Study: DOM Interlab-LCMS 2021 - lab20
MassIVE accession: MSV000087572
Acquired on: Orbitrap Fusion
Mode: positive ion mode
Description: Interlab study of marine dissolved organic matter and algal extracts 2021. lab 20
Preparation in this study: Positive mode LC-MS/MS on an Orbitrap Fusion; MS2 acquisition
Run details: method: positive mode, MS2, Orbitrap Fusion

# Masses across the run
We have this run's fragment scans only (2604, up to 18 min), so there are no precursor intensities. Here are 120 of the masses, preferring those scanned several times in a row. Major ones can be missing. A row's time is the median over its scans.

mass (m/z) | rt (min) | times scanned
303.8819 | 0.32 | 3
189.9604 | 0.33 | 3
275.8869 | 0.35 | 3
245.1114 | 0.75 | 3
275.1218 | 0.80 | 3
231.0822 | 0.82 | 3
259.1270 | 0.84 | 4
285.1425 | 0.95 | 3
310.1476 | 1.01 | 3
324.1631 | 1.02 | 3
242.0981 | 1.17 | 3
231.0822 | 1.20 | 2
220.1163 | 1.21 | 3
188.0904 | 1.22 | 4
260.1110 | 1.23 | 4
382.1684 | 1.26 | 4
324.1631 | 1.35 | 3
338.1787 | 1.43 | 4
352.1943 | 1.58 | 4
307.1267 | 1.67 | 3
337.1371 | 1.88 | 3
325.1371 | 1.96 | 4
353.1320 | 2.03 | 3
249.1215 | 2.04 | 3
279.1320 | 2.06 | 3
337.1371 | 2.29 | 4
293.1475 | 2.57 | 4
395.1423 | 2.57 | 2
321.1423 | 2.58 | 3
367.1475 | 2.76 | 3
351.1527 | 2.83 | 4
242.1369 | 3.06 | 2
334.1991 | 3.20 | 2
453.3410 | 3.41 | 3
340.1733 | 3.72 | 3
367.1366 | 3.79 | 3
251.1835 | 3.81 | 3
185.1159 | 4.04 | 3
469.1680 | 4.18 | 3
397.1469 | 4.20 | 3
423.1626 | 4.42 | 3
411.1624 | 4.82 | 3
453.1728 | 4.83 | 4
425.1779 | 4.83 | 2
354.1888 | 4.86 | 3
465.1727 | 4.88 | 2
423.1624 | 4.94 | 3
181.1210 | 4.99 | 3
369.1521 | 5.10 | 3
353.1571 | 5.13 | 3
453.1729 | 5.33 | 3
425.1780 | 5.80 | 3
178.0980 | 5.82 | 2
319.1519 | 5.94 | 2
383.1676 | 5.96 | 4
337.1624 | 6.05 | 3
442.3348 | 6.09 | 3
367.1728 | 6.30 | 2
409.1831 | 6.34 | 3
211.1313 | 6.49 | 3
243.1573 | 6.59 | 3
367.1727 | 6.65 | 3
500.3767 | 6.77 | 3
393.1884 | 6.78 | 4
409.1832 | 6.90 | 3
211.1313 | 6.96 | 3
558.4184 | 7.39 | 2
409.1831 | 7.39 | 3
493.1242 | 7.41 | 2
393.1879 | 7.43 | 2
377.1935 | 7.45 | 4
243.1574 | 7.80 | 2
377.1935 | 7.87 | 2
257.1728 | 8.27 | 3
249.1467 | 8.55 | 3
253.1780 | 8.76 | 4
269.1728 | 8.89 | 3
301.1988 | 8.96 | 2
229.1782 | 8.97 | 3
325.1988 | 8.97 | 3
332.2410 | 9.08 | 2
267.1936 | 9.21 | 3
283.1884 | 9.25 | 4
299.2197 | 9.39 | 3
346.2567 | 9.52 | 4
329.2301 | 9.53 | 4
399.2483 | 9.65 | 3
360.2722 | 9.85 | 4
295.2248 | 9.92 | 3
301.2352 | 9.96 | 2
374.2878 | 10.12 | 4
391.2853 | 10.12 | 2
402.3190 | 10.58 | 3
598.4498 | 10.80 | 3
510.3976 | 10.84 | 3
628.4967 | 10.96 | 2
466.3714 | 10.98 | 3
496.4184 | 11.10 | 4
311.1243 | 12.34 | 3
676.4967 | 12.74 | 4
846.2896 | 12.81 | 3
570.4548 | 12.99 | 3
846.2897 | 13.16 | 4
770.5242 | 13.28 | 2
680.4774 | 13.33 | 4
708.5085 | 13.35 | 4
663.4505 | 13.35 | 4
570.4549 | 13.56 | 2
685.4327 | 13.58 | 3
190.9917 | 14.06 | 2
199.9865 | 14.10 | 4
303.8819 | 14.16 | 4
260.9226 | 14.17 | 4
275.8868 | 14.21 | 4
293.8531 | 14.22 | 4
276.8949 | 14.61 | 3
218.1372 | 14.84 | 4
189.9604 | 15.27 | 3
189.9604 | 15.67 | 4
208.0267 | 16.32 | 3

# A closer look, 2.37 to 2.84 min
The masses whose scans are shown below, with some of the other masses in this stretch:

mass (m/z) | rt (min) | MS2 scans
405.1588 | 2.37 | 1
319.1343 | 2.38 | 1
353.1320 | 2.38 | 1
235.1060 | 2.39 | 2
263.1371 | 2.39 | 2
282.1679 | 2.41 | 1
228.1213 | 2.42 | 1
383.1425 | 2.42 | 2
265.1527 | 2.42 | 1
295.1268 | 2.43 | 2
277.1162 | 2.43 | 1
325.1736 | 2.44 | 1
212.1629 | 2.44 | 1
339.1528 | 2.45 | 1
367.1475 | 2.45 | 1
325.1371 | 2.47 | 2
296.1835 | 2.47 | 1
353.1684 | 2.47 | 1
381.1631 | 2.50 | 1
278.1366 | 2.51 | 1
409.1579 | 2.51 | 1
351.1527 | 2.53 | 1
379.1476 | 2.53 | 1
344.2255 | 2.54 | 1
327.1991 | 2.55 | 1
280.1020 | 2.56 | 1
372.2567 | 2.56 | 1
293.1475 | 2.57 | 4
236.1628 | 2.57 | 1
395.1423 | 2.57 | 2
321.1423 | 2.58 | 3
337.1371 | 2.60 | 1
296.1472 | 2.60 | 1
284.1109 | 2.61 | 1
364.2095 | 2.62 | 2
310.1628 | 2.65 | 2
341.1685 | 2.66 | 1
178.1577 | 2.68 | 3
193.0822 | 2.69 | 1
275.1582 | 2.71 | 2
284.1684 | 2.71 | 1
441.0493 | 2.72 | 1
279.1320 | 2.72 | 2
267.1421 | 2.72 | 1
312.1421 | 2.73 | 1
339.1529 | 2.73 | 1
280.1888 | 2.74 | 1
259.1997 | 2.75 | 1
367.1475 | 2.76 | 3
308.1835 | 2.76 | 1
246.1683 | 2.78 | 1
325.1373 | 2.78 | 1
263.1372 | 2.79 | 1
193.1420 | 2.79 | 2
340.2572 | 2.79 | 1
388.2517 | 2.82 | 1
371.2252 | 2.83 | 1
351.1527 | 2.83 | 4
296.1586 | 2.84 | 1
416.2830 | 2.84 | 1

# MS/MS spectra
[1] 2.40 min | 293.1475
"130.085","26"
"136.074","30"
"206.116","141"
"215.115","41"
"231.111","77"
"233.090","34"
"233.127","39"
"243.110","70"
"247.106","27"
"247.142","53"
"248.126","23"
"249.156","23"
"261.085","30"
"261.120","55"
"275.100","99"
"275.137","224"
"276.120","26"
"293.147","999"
Ion formula probably C15H21N2O4+. May be an in-source fragment. (p = 0.82).
Peaks: 130.085 = C6H12NO2+; 136.074 = C8H10NO+; 206.116 = C12H16NO2+ (loss of C3H5NO2); 215.115 = C13H15N2O+ (loss of C2H6O3); 231.111 = C13H15N2O2+ (loss of C2H6O2); 233.090 = C12H13N2O3+ (loss of C3H8O); 233.127 = C13H17N2O2+ (loss of C2H4O2); 243.110 = C14H15N2O2+; 247.106 = C13H15N2O3+ (loss of C2H6O); 247.142 = C14H19N2O2+ (loss of CH2O2); 248.126 = C14H18NO3+ (loss of CH3NO); 261.120 = C14H17N2O3+ (loss of CH4O); 275.137 = C15H19N2O3+ (loss of H2O); 276.120 = C15H18NO4+ (loss of NH3); 293.147 = precursor

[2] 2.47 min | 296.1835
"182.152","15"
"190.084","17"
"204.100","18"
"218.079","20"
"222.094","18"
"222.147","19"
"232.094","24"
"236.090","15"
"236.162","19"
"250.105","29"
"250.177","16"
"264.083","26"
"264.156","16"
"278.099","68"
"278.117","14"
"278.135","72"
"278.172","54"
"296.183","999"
Losses from the precursor: H2O to 278.172, CH4O to 264.156, CH2O2 to 250.177, C2H4O2 to 236.162.

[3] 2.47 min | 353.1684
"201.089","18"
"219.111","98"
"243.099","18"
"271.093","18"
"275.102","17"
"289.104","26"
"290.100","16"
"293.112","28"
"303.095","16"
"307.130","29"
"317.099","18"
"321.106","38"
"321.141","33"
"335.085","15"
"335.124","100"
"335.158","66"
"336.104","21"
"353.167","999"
Losses from the precursor: H2O to 335.158, CH4O to 321.141.

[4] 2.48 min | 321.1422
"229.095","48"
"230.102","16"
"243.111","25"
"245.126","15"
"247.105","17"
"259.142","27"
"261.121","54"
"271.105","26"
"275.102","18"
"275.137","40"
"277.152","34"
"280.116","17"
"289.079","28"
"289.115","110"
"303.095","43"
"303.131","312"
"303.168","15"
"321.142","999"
The ion is C16H21N2O5+. (p = 0.99).
Peaks: 229.095 = C13H13N2O2+ (loss of C3H8O3); 243.111 = C14H15N2O2+ (loss of C2H6O3); 245.126 = C14H17N2O2+ (loss of C2H4O3); 247.105 = C13H15N2O3+ (loss of C3H6O2); 259.142 = C15H19N2O2+ (loss of CH2O3); 261.121 = C14H17N2O3+ (loss of C2H4O2); 271.105 = C15H15N2O3+; 275.137 = C15H19N2O3+ (loss of CH2O2); 277.152 = C15H21N2O3+ (loss of CO2); 280.116 = C14H18NO5+ (loss of C2H3N); 289.115 = C15H17N2O4+ (loss of CH4O); 303.131 = C16H19N2O4+ (loss of H2O); 321.142 = precursor

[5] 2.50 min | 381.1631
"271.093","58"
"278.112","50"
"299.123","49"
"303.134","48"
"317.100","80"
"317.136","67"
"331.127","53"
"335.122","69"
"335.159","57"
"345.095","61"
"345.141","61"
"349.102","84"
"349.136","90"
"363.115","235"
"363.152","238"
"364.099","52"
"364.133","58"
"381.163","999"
C18H25N2O7+; most likely C18H24N2O7 as [M+H]+. No structure assigned. (p = 0.85).
Peaks: 278.112 = C15H18O5+•; 317.100 = C17H17O6+; 335.122 = C16H19N2O6+ (loss of C2H6O); 345.141 = C18H21N2O5+ (loss of 2 H2O); 349.136 = C17H21N2O6+ (loss of CH4O); 363.152 = C18H23N2O6+ (loss of H2O); 381.163 = precursor

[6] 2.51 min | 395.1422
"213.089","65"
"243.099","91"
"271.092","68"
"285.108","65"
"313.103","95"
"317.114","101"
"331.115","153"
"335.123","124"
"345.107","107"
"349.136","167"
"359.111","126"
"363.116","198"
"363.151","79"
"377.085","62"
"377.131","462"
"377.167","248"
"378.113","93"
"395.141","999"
C18H23N2O8+; most likely C18H22N2O8 as [M+H]+. No structure assigned. (p = 0.84).
Peaks: 213.089 = C14H13O2+; 243.099 = C15H15O3+; 349.136 = C17H21N2O6+ (loss of CH2O2); 363.116 = C17H19N2O7+ (loss of CH4O); 377.131 = C18H21N2O7+ (loss of H2O); 395.141 = precursor

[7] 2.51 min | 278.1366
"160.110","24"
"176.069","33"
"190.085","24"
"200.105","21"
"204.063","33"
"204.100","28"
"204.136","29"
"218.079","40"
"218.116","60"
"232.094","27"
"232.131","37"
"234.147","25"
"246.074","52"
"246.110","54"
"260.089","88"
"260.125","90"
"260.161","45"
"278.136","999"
The ion is C15H20NO4+. (p = 1.00).
Peaks: 160.110 = C11H14N+; 176.069 = C10H10NO2+; 190.085 = C11H12NO2+ (loss of C4H8O2); 200.105 = C13H14NO+ (loss of C2H6O3); 204.063 = C11H10NO3+ (loss of C4H10O); 204.100 = C12H14NO2+ (loss of C3H6O2); 204.136 = C13H18NO+ (loss of C2H2O3); 218.079 = C12H12NO3+ (loss of C3H8O); 218.116 = C13H16NO2+ (loss of C2H4O2); 232.094 = C13H14NO3+ (loss of C2H6O); 232.131 = C14H18NO2+ (loss of CH2O2); 234.147 = C14H20NO2+ (loss of CO2); 246.110 = C14H16NO3+ (loss of CH4O); 278.136 = precursor

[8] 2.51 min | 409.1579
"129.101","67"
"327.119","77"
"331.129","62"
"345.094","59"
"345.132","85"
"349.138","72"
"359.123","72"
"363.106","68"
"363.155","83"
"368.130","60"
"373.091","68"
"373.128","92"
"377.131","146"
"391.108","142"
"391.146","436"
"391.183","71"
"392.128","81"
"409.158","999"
Losses from the precursor: H2O to 391.146, CH4O to 377.131. By mass alone: 129.101 C6H13N2O+.

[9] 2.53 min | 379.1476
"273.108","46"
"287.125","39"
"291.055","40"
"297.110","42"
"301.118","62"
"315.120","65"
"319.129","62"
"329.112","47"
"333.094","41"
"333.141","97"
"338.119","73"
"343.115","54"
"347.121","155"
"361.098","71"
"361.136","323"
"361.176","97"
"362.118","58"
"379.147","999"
Ion formula probably C18H23N2O7+. (p = 0.88).
Peaks: 287.125 = C17H19O4+ (loss of CH4N2O3); 333.094 = C17H17O7+ (loss of CH6N2); 333.141 = C17H21N2O5+ (loss of CH2O2); 347.121 = C17H19N2O6+ (loss of CH4O); 361.136 = C18H21N2O6+ (loss of H2O); 379.147 = precursor

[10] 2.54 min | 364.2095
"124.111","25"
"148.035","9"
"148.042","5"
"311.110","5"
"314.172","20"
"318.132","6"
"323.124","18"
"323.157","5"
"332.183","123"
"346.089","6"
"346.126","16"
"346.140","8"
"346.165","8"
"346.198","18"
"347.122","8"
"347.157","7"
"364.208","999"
C20H30NO5+; most likely C20H29NO5 as [M+H]+. No structure assigned. (p = 0.82).
Peaks: 124.111 = C8H14N+; 314.172 = C19H24NO3+; 332.183 = C19H26NO4+ (loss of CH4O); 346.198 = C20H28NO4+ (loss of H2O); 364.208 = precursor

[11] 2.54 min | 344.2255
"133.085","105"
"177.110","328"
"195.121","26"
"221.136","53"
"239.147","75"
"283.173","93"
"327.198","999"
[M+NH4]+ of C14H30O8: heptaethylene glycol, OCCOCCOCCOCCOCCOCCOCCO. (p = 0.94).
Candidates for C14H30O8 [M+NH4]+, with the chance of each: heptaethylene glycol, OCCOCCOCCOCCOCCOCCOCCO 0.94; none of these 0.06
Peaks: 133.085 = C6H13O3+ (piece *CCOCCOCCO); 177.110 = C8H17O4+ (piece *CCOCCOCCOCCO); 239.147 = C10H23O6+ (piece *OCCOCCOCCOCCOCCO); 283.173 = C12H27O7+ (piece *OCCOCCOCCOCCOCCOCCO); 327.198 = C14H31O8+ (loss of NH3)

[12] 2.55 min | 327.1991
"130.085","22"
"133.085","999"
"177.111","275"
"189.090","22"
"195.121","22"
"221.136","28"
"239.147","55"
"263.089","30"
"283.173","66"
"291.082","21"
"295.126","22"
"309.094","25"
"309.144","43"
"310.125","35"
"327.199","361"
Comes out with scan 11, and the two masses fit one molecule, C14H30O8, as [M+NH4]+ there and [M+H]+ here. Likely heptaethylene glycol, OCCOCCOCCOCCOCCOCCOCCO (C14H30O8, [M+H]+). (p = 0.88).
Candidates for C14H30O8 [M+H]+, with the chance of each: heptaethylene glycol, OCCOCCOCCOCCOCCOCCOCCO 0.88; none of these 0.12
Peaks: 133.085 = C6H13O3+ (piece *CCOCCOCCO); 177.111 = C8H17O4+ (piece *CCOCCOCCOCCO); 239.147 = C10H23O6+ (piece *OCCOCCOCCOCCOCCO); 283.173 = C12H27O7+ (loss of C2H4O); 327.199 = precursor

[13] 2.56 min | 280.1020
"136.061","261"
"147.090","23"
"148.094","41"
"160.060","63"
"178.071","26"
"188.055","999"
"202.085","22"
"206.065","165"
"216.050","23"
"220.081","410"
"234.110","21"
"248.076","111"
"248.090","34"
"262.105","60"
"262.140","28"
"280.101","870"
C11H14N5O4+; most likely C11H13N5O4 as [M+H]+. No structure assigned. (p = 0.97). Class: Carboxylic acids and derivatives.
Candidates for C11H13N5O4 [M+H]+, with the chance of each: COC(=O)CC(Nc1ncnc2nc[nH]c12)C(=O)OC (in silico) 0.17; none of these 0.83
Peaks: 136.061 = C5H6N5+; 160.060 = C7H6N5+; 188.055 = C8H6N5O+ (loss of C3H8O3); 206.065 = C8H8N5O2+ (loss of C3H6O2); 220.081 = C9H10N5O2+ (loss of C2H4O2); 248.076 = C10H10N5O3+ (loss of CH4O); 280.101 = precursor

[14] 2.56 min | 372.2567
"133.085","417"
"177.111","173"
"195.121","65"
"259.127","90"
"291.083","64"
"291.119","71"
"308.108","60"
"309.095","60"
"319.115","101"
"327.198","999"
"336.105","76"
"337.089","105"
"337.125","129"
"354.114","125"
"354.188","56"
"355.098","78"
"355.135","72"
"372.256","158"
Losses from the precursor: C2H7N to 327.198. By mass alone: 133.085 C6H13O3+.

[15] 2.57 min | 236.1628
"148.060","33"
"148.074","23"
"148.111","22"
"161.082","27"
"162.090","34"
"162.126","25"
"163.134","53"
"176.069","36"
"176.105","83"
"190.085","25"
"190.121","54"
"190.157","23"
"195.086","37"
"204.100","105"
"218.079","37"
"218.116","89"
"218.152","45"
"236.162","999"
C14H22NO2+; most likely C14H21NO2 as [M+H]+. No structure assigned.

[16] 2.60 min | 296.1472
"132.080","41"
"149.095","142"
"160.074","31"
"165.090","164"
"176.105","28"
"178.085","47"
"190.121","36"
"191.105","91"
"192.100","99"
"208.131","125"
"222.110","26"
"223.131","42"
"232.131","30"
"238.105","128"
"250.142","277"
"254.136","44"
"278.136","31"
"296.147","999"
C15H22NO5+; most likely C15H21NO5 as [M+H]+. No structure assigned. (p = 0.88).
Peaks: 132.080 = C9H10N+; 149.095 = C10H13O+; 160.074 = C10H10NO+; 165.090 = C10H13O2+; 176.105 = C11H14NO+; 178.085 = C10H12NO2+; 190.121 = C12H16NO+; 191.105 = C12H15O2+; 192.100 = C11H14NO2+; 208.131 = C12H18NO2+ (loss of C3H4O3); 222.110 = C12H16NO3+ (loss of C3H6O2); 223.131 = C13H19O3+ (loss of C2H3NO2); 232.131 = C14H18NO2+ (loss of CH2O2 + H2O); 238.105 = C12H16NO4+ (loss of C3H6O); 250.142 = C14H20NO3+ (loss of CH2O2); 254.136 = C13H20NO4+ (loss of C2H2O); 278.136 = C15H20NO4+ (loss of H2O); 296.147 = precursor

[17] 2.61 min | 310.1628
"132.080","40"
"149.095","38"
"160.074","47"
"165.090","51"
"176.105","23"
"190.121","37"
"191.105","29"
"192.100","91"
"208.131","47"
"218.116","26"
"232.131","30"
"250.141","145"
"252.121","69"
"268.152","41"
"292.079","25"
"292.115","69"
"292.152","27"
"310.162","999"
The ion is C16H24NO5+. (p = 0.99).
Peaks: 132.080 = C9H10N+; 149.095 = C10H13O+; 160.074 = C10H10NO+; 165.090 = C10H13O2+; 176.105 = C11H14NO+; 190.121 = C12H16NO+; 191.105 = C12H15O2+; 192.100 = C11H14NO2+; 208.131 = C12H18NO2+; 218.116 = C13H16NO2+ (loss of C3H8O3); 232.131 = C14H18NO2+ (loss of C2H6O3); 250.141 = C14H20NO3+ (loss of C2H4O2); 252.121 = C13H18NO4+ (loss of C3H6O); 268.152 = C14H22NO4+ (loss of C2H2O); 292.152 = C16H22NO4+ (loss of H2O); 310.162 = precursor

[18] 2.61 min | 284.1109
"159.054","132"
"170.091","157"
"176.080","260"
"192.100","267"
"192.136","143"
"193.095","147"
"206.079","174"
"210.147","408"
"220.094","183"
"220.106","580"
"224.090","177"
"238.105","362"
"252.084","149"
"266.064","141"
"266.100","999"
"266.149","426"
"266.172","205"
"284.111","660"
C13H18NO6+; most likely C13H17NO6 as [M+H]+. No structure assigned.

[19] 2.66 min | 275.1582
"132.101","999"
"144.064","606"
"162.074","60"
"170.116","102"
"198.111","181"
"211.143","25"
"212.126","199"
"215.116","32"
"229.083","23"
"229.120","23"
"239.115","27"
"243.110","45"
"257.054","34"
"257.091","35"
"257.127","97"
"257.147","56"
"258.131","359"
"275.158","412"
C12H23N2O5+; most likely C12H22N2O5 as [M+H]+. No structure assigned. (p = 0.98). Class: Carboxylic acids and derivatives.
Peaks: 132.101 = C6H14NO2+; 144.064 = C6H10NO3+; 162.074 = C6H12NO4+; 170.116 = C9H16NO2+; 198.111 = C10H16NO3+ (loss of C2H7NO2); 212.126 = C11H18NO3+ (loss of CH5NO2); 257.147 = C12H21N2O4+ (loss of H2O); 258.131 = C12H20NO5+ (loss of NH3); 275.158 = precursor

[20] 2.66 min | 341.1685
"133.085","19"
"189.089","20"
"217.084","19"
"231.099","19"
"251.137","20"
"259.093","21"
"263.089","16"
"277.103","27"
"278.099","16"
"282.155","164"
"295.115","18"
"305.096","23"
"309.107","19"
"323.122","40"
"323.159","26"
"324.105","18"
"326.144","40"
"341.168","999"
Ion formula probably C16H25N2O6+. (p = 0.52).
Peaks: 133.085 = C6H13O3+; 189.089 = C12H13O2+; 217.084 = C13H13O3+; 231.099 = C14H15O3+; 251.137 = C13H19N2O3+ (loss of C3H6O3); 263.089 = C14H15O5+; 278.099 = C14H16NO5+; 282.155 = C14H22N2O4+•; 295.115 = C15H19O6+ (loss of CH6N2); 326.144 = C15H22N2O6+•; 341.168 = precursor

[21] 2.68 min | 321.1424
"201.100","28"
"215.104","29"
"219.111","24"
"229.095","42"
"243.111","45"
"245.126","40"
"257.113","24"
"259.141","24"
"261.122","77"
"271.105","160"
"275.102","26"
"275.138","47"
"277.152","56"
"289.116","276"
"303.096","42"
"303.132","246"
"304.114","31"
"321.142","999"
The ion is C16H21N2O5+. (p = 1.00).
Peaks: 201.100 = C12H13N2O+; 215.104 = C14H15O2+; 219.111 = C12H15N2O2+; 229.095 = C13H13N2O2+ (loss of C3H8O3); 243.111 = C14H15N2O2+ (loss of C2H6O3); 245.126 = C14H17N2O2+ (loss of C2H4O3); 259.141 = C15H19N2O2+ (loss of CH2O3); 261.122 = C14H17N2O3+ (loss of C2H4O2); 271.105 = C15H15N2O3+; 277.152 = C15H21N2O3+ (loss of CO2); 289.116 = C15H17N2O4+ (loss of CH4O); 303.132 = C16H19N2O4+ (loss of H2O); 321.142 = precursor

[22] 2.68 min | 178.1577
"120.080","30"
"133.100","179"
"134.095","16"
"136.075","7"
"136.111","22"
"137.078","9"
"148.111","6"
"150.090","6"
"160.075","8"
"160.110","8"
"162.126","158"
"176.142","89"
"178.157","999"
C12H20N+; most likely C12H19N as [M+H]+. No structure assigned. (p = 0.98). Class: Benzene and substituted derivatives.
Candidates for C12H19N [M+H]+, with the chance of each: 2,6-Diisopropylaniline, CC(C)c1cccc(C(C)C)c1N 0.31; none of these 0.69
Peaks: 120.080 = C8H10N+ (loss of C4H10); 133.100 = C10H13+ (loss of C2H7N); 134.095 = C9H12N+ (loss of C3H8); 136.111 = C9H14N+ (loss of C3H6); 162.126 = C11H16N+ (loss of CH4); 178.157 = precursor

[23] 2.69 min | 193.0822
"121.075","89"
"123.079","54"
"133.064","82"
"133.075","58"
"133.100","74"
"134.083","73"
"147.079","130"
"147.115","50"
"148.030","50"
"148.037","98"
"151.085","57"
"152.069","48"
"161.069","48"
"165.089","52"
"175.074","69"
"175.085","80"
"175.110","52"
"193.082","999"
Ion formula probably C9H14NaO3+. The call may need more than this one scan.

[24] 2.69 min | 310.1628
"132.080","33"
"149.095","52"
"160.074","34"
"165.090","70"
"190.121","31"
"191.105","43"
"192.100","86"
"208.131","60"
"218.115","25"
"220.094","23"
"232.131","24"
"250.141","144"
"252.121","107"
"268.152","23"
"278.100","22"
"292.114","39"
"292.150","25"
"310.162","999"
The ion is C16H24NO5+. (p = 0.99).
Peaks: 132.080 = C9H10N+; 149.095 = C10H13O+; 160.074 = C10H10NO+; 165.090 = C10H13O2+; 190.121 = C12H16NO+; 191.105 = C12H15O2+; 192.100 = C11H14NO2+; 208.131 = C12H18NO2+; 218.115 = C13H16NO2+ (loss of C3H8O3); 220.094 = C12H14NO3+ (loss of C4H10O2); 232.131 = C14H18NO2+ (loss of C2H6O3); 250.141 = C14H20NO3+ (loss of C2H4O2); 252.121 = C13H18NO4+ (loss of C3H6O); 268.152 = C14H22NO4+ (loss of C2H2O); 310.162 = precursor

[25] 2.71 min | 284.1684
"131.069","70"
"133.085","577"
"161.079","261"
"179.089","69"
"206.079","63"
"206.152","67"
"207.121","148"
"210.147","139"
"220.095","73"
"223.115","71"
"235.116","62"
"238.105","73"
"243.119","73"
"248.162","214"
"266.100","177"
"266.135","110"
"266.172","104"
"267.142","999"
C11H26NO7+; most likely C11H22O7 as [M+NH4]+. No structure assigned. (p = 0.90).
Peaks: 131.069 = C6H11O3+; 133.085 = C6H13O3+; 179.089 = C7H15O5+; 207.121 = C9H19O5+ (loss of C2H7NO2); 223.115 = C9H19O6+ (loss of C2H7NO); 235.116 = C10H19O6+; 267.142 = C11H23O7+ (loss of NH3)

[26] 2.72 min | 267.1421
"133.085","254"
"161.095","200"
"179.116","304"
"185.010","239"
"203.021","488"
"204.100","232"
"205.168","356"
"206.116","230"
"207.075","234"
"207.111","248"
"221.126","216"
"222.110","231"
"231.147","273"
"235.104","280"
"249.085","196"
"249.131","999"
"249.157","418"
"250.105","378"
Elutes with scan 25, and the two masses fit one molecule, C11H22O7, as [M+NH4]+ there and [M+H]+ here. That would make the ion C11H23O7+.

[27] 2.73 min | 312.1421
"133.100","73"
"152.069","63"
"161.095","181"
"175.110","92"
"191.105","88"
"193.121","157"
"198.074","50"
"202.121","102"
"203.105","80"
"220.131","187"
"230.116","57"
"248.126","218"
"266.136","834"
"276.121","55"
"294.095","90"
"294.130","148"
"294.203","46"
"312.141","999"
[M+H]+ of C15H21NO6. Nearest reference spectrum 3-Pyrrolidineacetic acid, 2-carboxy-4-[(1Z,3E,5R)-5-carboxy-1-methyl-1,3-hexadien-1-yl]-, (2S,3S,4S)-, CC(=CC=CC(C)C(=O)O)C1CNC(C(=O)O)C1CC(=O)O; the fit is partial, so an isomer is as likely.
Peaks: 133.100 = C10H13+; 152.069 = C8H10NO2+; 161.095 = C11H13O+; 175.110 = C12H15O+; 191.105 = C12H15O2+; 193.121 = C12H17O2+; 198.074 = C9H12NO4+; 202.121 = C13H16NO+; 203.105 = C13H15O2+; 220.131 = C13H18NO2+ (loss of C2H4O4); 230.116 = C14H16NO2+; 248.126 = C14H18NO3+ (loss of CH2O2 + H2O); 266.136 = C14H20NO4+ (loss of CH2O2); 276.121 = C15H18NO4+ (loss of 2 H2O); 294.130 = C15H20NO5+ (loss of H2O); 312.141 = precursor

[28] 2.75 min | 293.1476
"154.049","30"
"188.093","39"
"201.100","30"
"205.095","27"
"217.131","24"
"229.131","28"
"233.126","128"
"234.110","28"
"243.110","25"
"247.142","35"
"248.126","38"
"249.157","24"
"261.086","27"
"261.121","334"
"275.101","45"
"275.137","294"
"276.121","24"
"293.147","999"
The ion is C15H21N2O4+. (p = 1.00).
Peaks: 154.049 = C7H8NO3+; 188.093 = C11H12N2O+•; 201.100 = C12H13N2O+ (loss of C3H8O3); 205.095 = C11H13N2O2+ (loss of C4H8O2); 217.131 = C13H17N2O+ (loss of C2H4O3); 229.131 = C14H17N2O+ (loss of CH2O2 + H2O); 233.126 = C13H17N2O2+ (loss of C2H4O2); 234.110 = C13H16NO3+ (loss of C2H5NO); 243.110 = C14H15N2O2+; 247.142 = C14H19N2O2+ (loss of CH2O2); 248.126 = C14H18NO3+ (loss of CH3NO); 249.157 = C14H21N2O2+ (loss of CO2); 261.121 = C14H17N2O3+ (loss of CH4O); 275.137 = C15H19N2O3+ (loss of H2O); 276.121 = C15H18NO4+ (loss of NH3); 293.147 = precursor

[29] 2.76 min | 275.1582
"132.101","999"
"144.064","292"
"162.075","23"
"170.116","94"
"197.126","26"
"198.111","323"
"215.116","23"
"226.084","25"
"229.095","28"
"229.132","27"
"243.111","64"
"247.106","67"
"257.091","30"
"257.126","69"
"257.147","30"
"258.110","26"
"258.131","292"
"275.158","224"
C12H23N2O5+; most likely C12H22N2O5 as [M+H]+. No structure assigned. (p = 0.97).
Peaks: 132.101 = C6H14NO2+; 144.064 = C6H10NO3+; 170.116 = C9H16NO2+; 198.111 = C10H16NO3+ (loss of C2H7NO2); 258.131 = C12H20NO5+ (loss of NH3); 275.158 = precursor

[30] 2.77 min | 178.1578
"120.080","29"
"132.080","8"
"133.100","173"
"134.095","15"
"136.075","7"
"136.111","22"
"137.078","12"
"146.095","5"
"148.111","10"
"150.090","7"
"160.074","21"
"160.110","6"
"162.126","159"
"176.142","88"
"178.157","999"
C12H20N+; most likely C12H19N as [M+H]+. No structure assigned. (p = 0.98). Class: Benzene and substituted derivatives.
Candidates for C12H19N [M+H]+, with the chance of each: 2,6-Diisopropylaniline, CC(C)c1cccc(C(C)C)c1N 0.31; none of these 0.69
Peaks: 120.080 = C8H10N+ (loss of C4H10); 133.100 = C10H13+ (loss of C2H7N); 134.095 = C9H12N+ (loss of C3H8); 136.111 = C9H14N+ (loss of C3H6); 148.111 = C10H14N+ (loss of C2H6); 162.126 = C11H16N+ (loss of CH4); 178.157 = precursor

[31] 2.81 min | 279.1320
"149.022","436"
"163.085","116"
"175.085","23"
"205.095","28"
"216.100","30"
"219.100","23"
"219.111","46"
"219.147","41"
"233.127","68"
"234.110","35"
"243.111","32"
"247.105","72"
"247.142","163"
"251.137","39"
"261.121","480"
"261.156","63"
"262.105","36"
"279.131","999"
The ion is C14H19N2O4+. (p = 0.91).
Peaks: 149.022 = C8H5O3+; 163.085 = C9H11N2O+; 175.085 = C10H11N2O+; 205.095 = C11H13N2O2+ (loss of C3H6O2); 216.100 = C13H14NO2+ (loss of CH5NO2); 219.100 = C13H15O3+ (loss of CH4N2O); 219.111 = C12H15N2O2+ (loss of C2H4O2); 233.127 = C13H17N2O2+ (loss of CH2O2); 234.110 = C13H16NO3+ (loss of CH3NO); 243.111 = C14H15N2O2+ (loss of 2 H2O); 247.105 = C13H15N2O3+ (loss of CH4O); 251.137 = C13H19N2O3+ (loss of CO); 261.121 = C14H17N2O3+ (loss of H2O); 262.105 = C14H16NO4+ (loss of NH3); 279.131 = precursor

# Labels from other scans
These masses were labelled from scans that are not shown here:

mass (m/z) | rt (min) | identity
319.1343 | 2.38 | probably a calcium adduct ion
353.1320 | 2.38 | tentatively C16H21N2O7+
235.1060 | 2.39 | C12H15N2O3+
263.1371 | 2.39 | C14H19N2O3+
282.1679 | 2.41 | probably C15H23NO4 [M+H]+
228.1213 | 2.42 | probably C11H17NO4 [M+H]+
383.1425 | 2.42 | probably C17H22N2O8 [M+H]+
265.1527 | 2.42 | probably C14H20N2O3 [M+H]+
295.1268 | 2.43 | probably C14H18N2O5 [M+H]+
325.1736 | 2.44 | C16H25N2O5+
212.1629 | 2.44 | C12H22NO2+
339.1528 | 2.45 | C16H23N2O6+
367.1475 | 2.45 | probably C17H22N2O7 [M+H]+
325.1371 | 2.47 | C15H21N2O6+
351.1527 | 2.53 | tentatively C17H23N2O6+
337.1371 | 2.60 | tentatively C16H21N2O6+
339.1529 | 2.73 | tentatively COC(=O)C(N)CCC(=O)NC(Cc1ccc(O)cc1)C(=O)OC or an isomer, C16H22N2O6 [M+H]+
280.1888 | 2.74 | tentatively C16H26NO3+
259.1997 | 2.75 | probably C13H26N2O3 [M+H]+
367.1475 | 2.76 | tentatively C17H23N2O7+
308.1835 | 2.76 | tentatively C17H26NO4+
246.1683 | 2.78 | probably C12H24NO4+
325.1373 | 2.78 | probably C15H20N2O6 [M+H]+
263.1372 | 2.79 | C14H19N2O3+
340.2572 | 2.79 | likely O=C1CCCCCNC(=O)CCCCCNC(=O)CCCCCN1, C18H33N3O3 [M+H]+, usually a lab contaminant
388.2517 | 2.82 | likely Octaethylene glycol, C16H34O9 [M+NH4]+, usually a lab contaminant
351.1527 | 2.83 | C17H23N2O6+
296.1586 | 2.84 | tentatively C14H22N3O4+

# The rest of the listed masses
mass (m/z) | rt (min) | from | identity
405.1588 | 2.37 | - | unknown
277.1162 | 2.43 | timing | probably [M+H-H2O]+ of the molecule that gives 295.1268 (C14H18N2O5)
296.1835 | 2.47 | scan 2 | unknown
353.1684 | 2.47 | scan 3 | unknown
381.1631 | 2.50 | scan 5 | probably C18H24N2O7 [M+H]+
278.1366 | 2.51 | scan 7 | C15H20NO4+
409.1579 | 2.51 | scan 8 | unknown
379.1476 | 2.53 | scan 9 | tentatively C18H23N2O7+
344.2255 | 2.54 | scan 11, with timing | probably [M+NH4]+ of the molecule that gives 327.1991 (likely heptaethylene glycol), usually a lab contaminant
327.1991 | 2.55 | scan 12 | likely heptaethylene glycol, C14H30O8 [M+H]+, usually a lab contaminant
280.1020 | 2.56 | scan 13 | probably C11H13N5O4 [M+H]+
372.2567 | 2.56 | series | likely a PEG-type polymer or detergent, in a series 44.026 Da apart in neutral mass
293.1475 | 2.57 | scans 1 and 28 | tentatively C15H21N2O4+
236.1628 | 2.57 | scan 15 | probably C14H21NO2 [M+H]+
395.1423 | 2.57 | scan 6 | probably C18H22N2O8 [M+H]+
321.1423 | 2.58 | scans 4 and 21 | C16H21N2O5+
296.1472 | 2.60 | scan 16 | probably C15H21NO5 [M+H]+
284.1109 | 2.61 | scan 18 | probably C13H17NO6 [M+H]+
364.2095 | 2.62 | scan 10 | probably C20H29NO5 [M+H]+
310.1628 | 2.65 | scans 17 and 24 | C16H24NO5+
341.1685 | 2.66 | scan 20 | tentatively C16H25N2O6+
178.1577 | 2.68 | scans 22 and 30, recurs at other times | probably C12H19N [M+H]+ (perhaps background, or a peak's tail)
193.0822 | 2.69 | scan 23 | tentatively C9H14NaO3+
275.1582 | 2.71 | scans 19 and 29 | probably C12H22N2O5 [M+H]+
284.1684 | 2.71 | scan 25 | probably C11H22O7 [M+NH4]+, in a PEG-type series, so probably a contaminant
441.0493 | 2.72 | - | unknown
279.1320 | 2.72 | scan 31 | C14H19N2O4+
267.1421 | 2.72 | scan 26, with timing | probably [M+H]+ of the molecule that gives 284.1684 (C11H22O7), in a PEG-type series, so probably a contaminant
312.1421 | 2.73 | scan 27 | tentatively 3-Pyrrolidineacetic acid, 2-carboxy-4-[(1Z,3E,5R)-5-carboxy-1-methyl-1,3-hexadien-1-yl]-, (2S,3S,4S)- or an isomer, C15H21NO6 [M+H]+
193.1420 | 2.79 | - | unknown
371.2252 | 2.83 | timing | probably [M+H]+ of the molecule that gives 388.2517 (likely Octaethylene glycol), usually a lab contaminant
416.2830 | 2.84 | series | likely a PEG-type polymer or detergent, in a series 44.026 Da apart in neutral mass

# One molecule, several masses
- At 2.43 min, 2 masses probably come from one molecule, C14H18N2O5: 295.1268 [M+H]+ and 277.1162 [M+H-H2O]+.
- At 2.55 min, 2 masses probably come from one molecule, likely heptaethylene glycol (C14H30O8), usually a lab contaminant: 327.1991 [M+H]+ and 344.2255 [M+NH4]+.
- At 2.71 min, 2 masses probably come from one molecule, C11H22O7, in a PEG-type series, so probably a contaminant: 284.1684 [M+NH4]+ and 267.1421 [M+H]+.
- At 2.82 min, 2 masses probably come from one molecule, likely Octaethylene glycol (C16H34O9), usually a lab contaminant: 388.2517 [M+NH4]+ and 371.2252 [M+H]+.